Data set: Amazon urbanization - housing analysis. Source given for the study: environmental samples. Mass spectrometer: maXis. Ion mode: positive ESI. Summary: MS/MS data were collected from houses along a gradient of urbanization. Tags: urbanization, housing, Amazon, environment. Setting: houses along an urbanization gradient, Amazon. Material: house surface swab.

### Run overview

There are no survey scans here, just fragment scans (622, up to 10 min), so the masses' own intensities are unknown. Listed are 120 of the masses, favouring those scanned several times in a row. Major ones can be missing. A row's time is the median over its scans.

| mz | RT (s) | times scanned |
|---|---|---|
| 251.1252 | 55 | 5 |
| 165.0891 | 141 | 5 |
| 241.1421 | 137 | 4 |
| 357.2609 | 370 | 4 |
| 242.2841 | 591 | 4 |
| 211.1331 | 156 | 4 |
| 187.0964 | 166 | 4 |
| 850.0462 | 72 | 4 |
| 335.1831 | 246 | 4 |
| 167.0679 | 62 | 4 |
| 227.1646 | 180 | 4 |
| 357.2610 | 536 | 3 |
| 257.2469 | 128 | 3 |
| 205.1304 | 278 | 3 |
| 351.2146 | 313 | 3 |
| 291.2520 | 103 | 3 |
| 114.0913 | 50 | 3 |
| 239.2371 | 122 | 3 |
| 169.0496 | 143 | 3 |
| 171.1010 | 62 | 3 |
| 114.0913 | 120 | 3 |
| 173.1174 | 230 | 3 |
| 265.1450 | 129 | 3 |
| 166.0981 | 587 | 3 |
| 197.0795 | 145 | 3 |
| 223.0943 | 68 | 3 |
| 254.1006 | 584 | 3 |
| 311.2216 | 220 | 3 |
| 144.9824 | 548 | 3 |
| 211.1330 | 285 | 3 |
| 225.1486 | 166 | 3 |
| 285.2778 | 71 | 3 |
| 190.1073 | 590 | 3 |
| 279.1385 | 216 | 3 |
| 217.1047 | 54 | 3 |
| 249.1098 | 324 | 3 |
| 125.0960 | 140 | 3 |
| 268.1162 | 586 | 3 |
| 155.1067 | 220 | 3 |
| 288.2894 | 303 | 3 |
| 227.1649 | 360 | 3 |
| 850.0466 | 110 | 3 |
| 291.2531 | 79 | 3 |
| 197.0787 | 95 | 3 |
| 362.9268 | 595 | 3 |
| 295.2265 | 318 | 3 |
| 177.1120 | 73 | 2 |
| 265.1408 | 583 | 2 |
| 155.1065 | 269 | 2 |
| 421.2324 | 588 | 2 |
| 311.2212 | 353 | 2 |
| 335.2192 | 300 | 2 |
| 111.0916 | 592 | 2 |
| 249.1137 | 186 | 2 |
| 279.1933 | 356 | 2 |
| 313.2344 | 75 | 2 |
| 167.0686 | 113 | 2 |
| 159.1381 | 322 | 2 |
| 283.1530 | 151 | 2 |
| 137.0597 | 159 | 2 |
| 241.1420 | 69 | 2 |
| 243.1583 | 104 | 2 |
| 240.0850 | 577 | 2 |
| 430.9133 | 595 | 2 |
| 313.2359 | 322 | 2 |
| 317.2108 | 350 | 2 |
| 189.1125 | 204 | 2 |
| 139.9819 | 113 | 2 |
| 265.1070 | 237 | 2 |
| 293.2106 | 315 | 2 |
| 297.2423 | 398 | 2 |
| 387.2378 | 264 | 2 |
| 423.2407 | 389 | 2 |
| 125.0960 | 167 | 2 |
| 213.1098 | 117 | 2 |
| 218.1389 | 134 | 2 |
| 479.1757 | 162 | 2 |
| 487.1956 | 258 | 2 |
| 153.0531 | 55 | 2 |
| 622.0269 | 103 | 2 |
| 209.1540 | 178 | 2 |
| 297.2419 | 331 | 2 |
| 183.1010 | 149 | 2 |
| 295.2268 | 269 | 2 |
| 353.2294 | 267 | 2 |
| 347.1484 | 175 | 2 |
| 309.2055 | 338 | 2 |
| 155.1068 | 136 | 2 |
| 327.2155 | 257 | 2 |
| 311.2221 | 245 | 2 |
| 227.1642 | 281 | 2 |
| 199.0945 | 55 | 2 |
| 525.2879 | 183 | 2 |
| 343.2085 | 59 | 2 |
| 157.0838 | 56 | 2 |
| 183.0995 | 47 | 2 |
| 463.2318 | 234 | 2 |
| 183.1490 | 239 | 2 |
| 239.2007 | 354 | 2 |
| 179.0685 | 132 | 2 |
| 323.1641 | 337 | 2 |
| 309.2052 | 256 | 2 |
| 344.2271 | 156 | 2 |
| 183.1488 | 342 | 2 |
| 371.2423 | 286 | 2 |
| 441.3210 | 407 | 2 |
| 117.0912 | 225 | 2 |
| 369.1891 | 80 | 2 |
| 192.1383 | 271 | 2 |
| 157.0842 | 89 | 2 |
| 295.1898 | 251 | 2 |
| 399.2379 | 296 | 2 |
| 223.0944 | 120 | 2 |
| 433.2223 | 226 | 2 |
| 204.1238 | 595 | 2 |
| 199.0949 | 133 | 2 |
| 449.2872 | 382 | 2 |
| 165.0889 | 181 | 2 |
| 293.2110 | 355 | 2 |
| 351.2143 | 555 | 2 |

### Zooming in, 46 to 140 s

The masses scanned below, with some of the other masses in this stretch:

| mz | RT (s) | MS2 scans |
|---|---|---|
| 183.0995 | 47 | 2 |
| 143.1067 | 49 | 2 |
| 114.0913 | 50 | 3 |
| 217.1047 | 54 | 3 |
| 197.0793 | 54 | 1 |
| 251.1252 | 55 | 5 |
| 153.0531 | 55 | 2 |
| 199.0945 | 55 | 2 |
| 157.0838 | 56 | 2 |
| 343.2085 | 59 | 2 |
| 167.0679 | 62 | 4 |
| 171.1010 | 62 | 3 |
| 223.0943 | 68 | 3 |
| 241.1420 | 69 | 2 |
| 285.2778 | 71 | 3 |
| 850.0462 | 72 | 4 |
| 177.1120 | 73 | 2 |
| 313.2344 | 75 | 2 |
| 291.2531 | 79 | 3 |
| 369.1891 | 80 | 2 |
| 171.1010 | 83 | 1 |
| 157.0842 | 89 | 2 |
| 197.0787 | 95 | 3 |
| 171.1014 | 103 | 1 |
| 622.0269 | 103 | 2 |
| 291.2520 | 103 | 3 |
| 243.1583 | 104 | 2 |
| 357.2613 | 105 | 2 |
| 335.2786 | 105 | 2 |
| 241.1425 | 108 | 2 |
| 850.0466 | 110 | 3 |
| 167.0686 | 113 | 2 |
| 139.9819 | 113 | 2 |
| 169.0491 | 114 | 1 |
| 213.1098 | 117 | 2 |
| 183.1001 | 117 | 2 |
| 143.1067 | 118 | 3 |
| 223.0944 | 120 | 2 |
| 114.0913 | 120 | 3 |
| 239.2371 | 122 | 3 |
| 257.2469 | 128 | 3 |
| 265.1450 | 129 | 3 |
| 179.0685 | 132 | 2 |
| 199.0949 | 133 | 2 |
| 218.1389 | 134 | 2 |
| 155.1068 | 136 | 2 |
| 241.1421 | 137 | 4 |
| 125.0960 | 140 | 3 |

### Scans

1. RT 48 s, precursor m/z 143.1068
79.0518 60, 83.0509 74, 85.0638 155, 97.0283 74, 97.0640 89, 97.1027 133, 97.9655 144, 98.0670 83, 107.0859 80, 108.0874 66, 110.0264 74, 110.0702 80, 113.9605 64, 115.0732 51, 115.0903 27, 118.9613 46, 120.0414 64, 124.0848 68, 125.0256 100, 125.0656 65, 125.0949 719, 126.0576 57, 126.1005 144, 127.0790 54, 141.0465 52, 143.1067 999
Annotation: Ion formula C8H15O2+; adduct and structure open.
Annotated peaks: 143.1067 C8H15O2+ (precursor); 125.0949 C8H13O+ (H2O lost); 107.0859 C8H11+ (2 H2O lost); 97.0640 C6H9O+ (C2H6O lost); 85.0638 C5H9O+ (C3H6O lost)
Ranked candidates for C8H14O2 [M+H]+: CCCC1CCCC(=O)O1 (0.23); 6,7-dimethyloxepan-2-one, CC1CCCC(=O)OC1C (0.06); gamma-Octanolactone, CCCCC1CCC(=O)O1 (0.04); not listed (0.67)

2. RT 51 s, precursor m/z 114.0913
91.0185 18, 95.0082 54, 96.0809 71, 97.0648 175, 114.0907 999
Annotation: Ion C6H12NO+, likely [M+H]+ of C6H11NO; structure open. This scan alone may not settle the call.
Annotated peaks: 114.0907 C6H12NO+ (precursor); 97.0648 C6H9O+ (NH3 lost); 96.0809 C6H10N+ (H2O lost)
Ranked candidates for C6H11NO [M+H]+: Caprolactam, OC1=NCCCCC1 (0.23); not listed (0.77)

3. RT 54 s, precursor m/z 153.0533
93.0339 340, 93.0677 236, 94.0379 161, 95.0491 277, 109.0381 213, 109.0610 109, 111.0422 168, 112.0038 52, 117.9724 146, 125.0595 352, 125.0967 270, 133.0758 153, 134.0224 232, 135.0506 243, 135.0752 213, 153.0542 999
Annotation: Ion formula probably C8H9O3+.

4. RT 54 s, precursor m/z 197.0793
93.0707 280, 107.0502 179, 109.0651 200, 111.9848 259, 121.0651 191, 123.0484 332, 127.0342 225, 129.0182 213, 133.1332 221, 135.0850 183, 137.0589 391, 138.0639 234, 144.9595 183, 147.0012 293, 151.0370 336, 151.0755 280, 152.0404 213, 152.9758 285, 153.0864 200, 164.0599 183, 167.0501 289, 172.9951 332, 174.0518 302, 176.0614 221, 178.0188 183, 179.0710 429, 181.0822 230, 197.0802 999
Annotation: Ion formula probably C10H13O4+. Much of the strong signal is not assigned to this ion.

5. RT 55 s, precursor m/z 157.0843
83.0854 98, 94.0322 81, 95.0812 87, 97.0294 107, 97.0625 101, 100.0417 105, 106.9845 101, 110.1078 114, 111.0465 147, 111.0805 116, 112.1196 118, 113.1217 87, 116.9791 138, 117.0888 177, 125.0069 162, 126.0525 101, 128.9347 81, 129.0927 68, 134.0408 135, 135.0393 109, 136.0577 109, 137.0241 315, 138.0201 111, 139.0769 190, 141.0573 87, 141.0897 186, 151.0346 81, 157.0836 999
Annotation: Ion formula probably C6H14NaO3+. This ion alone may not settle the call.

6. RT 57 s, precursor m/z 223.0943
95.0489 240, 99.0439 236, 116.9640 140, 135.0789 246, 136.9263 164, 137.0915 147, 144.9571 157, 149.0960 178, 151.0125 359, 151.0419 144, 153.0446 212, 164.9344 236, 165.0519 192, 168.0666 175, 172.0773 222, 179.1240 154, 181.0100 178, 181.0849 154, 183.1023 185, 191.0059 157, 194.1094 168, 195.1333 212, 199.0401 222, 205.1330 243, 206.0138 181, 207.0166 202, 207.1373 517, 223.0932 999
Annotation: Ion formula probably C10H16NaO4+. The call may need more than this one scan. Much of the strong signal is not assigned to this ion.

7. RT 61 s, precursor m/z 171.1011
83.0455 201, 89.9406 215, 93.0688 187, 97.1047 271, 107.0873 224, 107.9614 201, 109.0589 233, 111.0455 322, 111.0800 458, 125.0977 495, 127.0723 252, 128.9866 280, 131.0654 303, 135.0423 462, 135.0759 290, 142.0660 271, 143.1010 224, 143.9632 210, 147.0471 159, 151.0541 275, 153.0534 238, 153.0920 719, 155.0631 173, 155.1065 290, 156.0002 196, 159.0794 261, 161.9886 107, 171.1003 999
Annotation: Ion formula C9H15O3+; adduct and structure open. Much of the strong signal is not assigned to this ion.

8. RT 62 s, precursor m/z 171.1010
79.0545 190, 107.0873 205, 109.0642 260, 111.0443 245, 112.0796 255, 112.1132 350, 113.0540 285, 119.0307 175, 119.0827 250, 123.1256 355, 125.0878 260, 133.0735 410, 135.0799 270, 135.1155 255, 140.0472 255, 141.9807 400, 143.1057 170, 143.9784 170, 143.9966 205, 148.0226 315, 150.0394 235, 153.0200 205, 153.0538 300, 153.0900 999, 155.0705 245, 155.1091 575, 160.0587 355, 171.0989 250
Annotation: Ion formula probably C9H15O3+. Much of the strong signal is not assigned to this ion.

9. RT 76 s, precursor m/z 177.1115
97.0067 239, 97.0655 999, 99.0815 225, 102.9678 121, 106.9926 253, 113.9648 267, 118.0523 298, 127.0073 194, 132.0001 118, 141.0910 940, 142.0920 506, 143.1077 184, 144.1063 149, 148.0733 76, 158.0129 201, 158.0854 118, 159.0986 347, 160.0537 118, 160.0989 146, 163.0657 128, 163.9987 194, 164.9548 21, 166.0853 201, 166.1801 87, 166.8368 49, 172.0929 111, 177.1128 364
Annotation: Ion formula probably C8H17O4+.

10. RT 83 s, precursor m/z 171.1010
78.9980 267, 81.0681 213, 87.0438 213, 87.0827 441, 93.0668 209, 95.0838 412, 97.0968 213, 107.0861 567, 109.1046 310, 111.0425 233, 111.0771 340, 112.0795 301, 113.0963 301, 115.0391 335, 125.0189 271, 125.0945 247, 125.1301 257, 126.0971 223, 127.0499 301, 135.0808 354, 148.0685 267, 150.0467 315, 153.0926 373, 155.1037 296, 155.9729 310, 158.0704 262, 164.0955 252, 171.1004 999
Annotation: Ion formula probably C9H15O3+. Much of the strong signal is not assigned to this ion.

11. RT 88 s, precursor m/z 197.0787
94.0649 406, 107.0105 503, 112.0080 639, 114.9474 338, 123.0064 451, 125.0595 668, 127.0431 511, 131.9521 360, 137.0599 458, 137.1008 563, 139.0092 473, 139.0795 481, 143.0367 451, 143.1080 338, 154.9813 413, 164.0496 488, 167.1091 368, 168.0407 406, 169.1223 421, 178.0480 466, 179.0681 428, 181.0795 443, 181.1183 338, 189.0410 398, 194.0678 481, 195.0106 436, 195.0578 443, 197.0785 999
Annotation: Ion formula probably C8H14NaO4+. The call may need more than this one scan. Much of the strong signal is not assigned to this ion.

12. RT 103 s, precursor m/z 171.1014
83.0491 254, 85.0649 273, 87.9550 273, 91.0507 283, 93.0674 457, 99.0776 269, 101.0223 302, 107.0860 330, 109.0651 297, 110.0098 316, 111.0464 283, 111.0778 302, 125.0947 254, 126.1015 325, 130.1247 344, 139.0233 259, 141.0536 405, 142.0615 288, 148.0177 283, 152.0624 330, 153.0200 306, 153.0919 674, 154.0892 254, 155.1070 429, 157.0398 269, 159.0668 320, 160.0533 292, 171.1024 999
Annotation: Ion formula probably C9H15O3+. Much of the strong signal is not assigned to this ion.

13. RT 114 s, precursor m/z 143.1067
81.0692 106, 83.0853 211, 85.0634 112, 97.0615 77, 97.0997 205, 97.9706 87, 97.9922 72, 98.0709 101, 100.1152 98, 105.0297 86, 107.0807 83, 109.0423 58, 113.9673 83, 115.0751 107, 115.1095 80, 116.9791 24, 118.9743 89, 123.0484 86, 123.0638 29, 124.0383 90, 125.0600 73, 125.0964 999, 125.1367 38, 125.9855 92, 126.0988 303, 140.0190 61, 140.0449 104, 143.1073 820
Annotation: Ion formula C8H15O2+; adduct and structure open.
Annotated peaks: 143.1073 C8H15O2+ (precursor); 125.0964 C8H13O+ (H2O lost); 115.0751 C6H11O2+ (C2H4 lost); 83.0853 C6H11+ (C2H4O2 lost); 81.0692 C6H9+ (C2H6O2 lost)
Ranked candidates: gamma-Octanolactone, CCCCC1CCC(=O)O1 as [M+H]+ (0.24); CCCC1CCCC(=O)O1 as [M+H]+ (0.06); 3-Hydroxyoctanoic acid, CCCCCC(O)CC(=O)O as [M+H-H2O]+ (0.05); Cyclohexylacetic acid, O=C(O)CC1CCCCC1 as [M+H]+ (0.05); not listed (0.60)

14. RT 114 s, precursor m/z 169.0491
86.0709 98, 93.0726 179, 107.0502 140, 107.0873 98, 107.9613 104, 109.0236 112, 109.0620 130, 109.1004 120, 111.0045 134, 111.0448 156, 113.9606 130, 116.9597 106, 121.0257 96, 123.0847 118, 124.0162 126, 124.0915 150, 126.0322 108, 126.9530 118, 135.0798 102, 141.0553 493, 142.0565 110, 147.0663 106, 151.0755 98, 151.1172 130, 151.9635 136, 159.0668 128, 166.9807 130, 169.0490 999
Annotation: Ion formula probably C8H9O4+.

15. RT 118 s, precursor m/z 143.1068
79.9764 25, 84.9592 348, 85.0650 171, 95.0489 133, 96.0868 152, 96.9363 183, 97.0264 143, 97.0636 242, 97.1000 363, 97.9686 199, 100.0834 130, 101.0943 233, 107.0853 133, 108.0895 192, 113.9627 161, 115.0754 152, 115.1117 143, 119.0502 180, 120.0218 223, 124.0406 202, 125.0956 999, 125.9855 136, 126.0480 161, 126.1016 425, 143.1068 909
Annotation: Ion formula C8H15O2+; adduct and structure open.

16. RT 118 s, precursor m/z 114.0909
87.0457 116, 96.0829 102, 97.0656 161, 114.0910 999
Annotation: Ion formula C6H12NO+; adduct and structure open.

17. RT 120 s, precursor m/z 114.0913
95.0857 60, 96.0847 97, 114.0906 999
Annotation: Ion formula C6H12NO+; adduct and structure open. This scan alone may not settle the call.

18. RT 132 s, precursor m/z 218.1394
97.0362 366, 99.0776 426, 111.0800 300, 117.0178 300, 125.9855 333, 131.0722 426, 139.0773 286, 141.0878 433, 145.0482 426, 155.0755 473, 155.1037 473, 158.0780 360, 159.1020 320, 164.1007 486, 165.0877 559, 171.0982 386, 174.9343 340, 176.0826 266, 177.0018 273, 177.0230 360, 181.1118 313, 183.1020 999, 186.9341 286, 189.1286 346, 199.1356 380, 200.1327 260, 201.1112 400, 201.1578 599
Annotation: Ion formula C10H20NO4+; adduct and structure open. Much of the strong signal is not assigned to this ion.

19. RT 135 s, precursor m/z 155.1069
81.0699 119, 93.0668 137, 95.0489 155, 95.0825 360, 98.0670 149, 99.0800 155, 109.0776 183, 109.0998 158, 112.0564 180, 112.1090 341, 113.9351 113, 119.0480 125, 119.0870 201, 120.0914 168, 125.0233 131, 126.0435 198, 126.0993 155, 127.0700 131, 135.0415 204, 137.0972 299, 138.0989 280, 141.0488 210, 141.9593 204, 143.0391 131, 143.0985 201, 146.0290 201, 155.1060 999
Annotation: Ion formula C9H15O2+; adduct and structure open.

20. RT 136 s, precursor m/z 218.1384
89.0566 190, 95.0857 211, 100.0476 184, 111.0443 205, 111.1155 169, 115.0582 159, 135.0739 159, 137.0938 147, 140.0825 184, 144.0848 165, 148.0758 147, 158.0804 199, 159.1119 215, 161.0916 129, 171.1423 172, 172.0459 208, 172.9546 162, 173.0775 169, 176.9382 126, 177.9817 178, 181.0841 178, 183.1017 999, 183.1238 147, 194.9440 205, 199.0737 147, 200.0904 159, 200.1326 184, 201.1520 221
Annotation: Ion formula probably C10H20NO4+. Much of the strong signal is not assigned to this ion.

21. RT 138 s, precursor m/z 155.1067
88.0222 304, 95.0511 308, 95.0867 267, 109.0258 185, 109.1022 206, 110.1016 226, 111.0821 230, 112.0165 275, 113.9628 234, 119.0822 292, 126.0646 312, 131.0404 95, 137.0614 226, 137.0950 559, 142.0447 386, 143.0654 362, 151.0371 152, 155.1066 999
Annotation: Ion formula C9H15O2+; adduct and structure open.

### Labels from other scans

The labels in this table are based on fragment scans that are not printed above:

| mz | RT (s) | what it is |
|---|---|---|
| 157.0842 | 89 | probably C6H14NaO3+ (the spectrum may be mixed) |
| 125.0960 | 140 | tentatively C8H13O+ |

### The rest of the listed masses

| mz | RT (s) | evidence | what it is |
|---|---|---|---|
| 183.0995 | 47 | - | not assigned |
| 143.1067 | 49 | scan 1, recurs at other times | C8H15O2+ (perhaps background, or a peak's tail) |
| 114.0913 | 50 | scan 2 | probably C6H11NO [M+H]+ |
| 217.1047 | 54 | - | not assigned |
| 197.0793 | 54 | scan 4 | tentatively C10H13O4+ (the spectrum may be mixed) |
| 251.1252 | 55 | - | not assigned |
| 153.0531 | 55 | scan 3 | tentatively C8H9O3+ |
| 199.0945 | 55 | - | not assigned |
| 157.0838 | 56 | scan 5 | tentatively C6H14NaO3+ |
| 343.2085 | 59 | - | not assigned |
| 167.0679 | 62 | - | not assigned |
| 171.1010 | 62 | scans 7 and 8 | probably C9H15O3+ (the spectrum may be mixed) |
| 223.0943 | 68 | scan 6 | tentatively C10H16NaO4+ (the spectrum may be mixed) |
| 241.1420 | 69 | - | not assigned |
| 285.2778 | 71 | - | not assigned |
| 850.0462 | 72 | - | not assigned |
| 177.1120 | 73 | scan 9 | tentatively C8H17O4+ |
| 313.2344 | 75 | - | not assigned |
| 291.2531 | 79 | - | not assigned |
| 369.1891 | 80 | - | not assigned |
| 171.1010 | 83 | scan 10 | tentatively C9H15O3+ (the spectrum may be mixed) |
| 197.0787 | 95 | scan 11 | tentatively C8H14NaO4+ (the spectrum may be mixed) |
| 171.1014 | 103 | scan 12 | tentatively C9H15O3+ (the spectrum may be mixed) |
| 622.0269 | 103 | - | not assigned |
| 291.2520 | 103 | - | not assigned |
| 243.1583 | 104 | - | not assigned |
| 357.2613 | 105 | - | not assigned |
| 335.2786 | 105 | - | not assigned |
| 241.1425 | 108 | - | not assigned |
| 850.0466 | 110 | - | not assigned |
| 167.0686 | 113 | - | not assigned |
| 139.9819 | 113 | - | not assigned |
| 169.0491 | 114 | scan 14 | tentatively C8H9O4+ |
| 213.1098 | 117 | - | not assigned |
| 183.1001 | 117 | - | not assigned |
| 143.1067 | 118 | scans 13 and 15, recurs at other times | C8H15O2+ (perhaps background, or a peak's tail) |
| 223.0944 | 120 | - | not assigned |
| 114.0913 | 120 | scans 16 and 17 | probably C6H12NO+ |
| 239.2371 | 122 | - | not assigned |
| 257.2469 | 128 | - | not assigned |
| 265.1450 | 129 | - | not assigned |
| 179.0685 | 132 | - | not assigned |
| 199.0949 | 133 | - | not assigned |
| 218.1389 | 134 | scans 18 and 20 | probably C10H20NO4+ (the spectrum may be mixed) |
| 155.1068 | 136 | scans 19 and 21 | probably C9H15O2+ |
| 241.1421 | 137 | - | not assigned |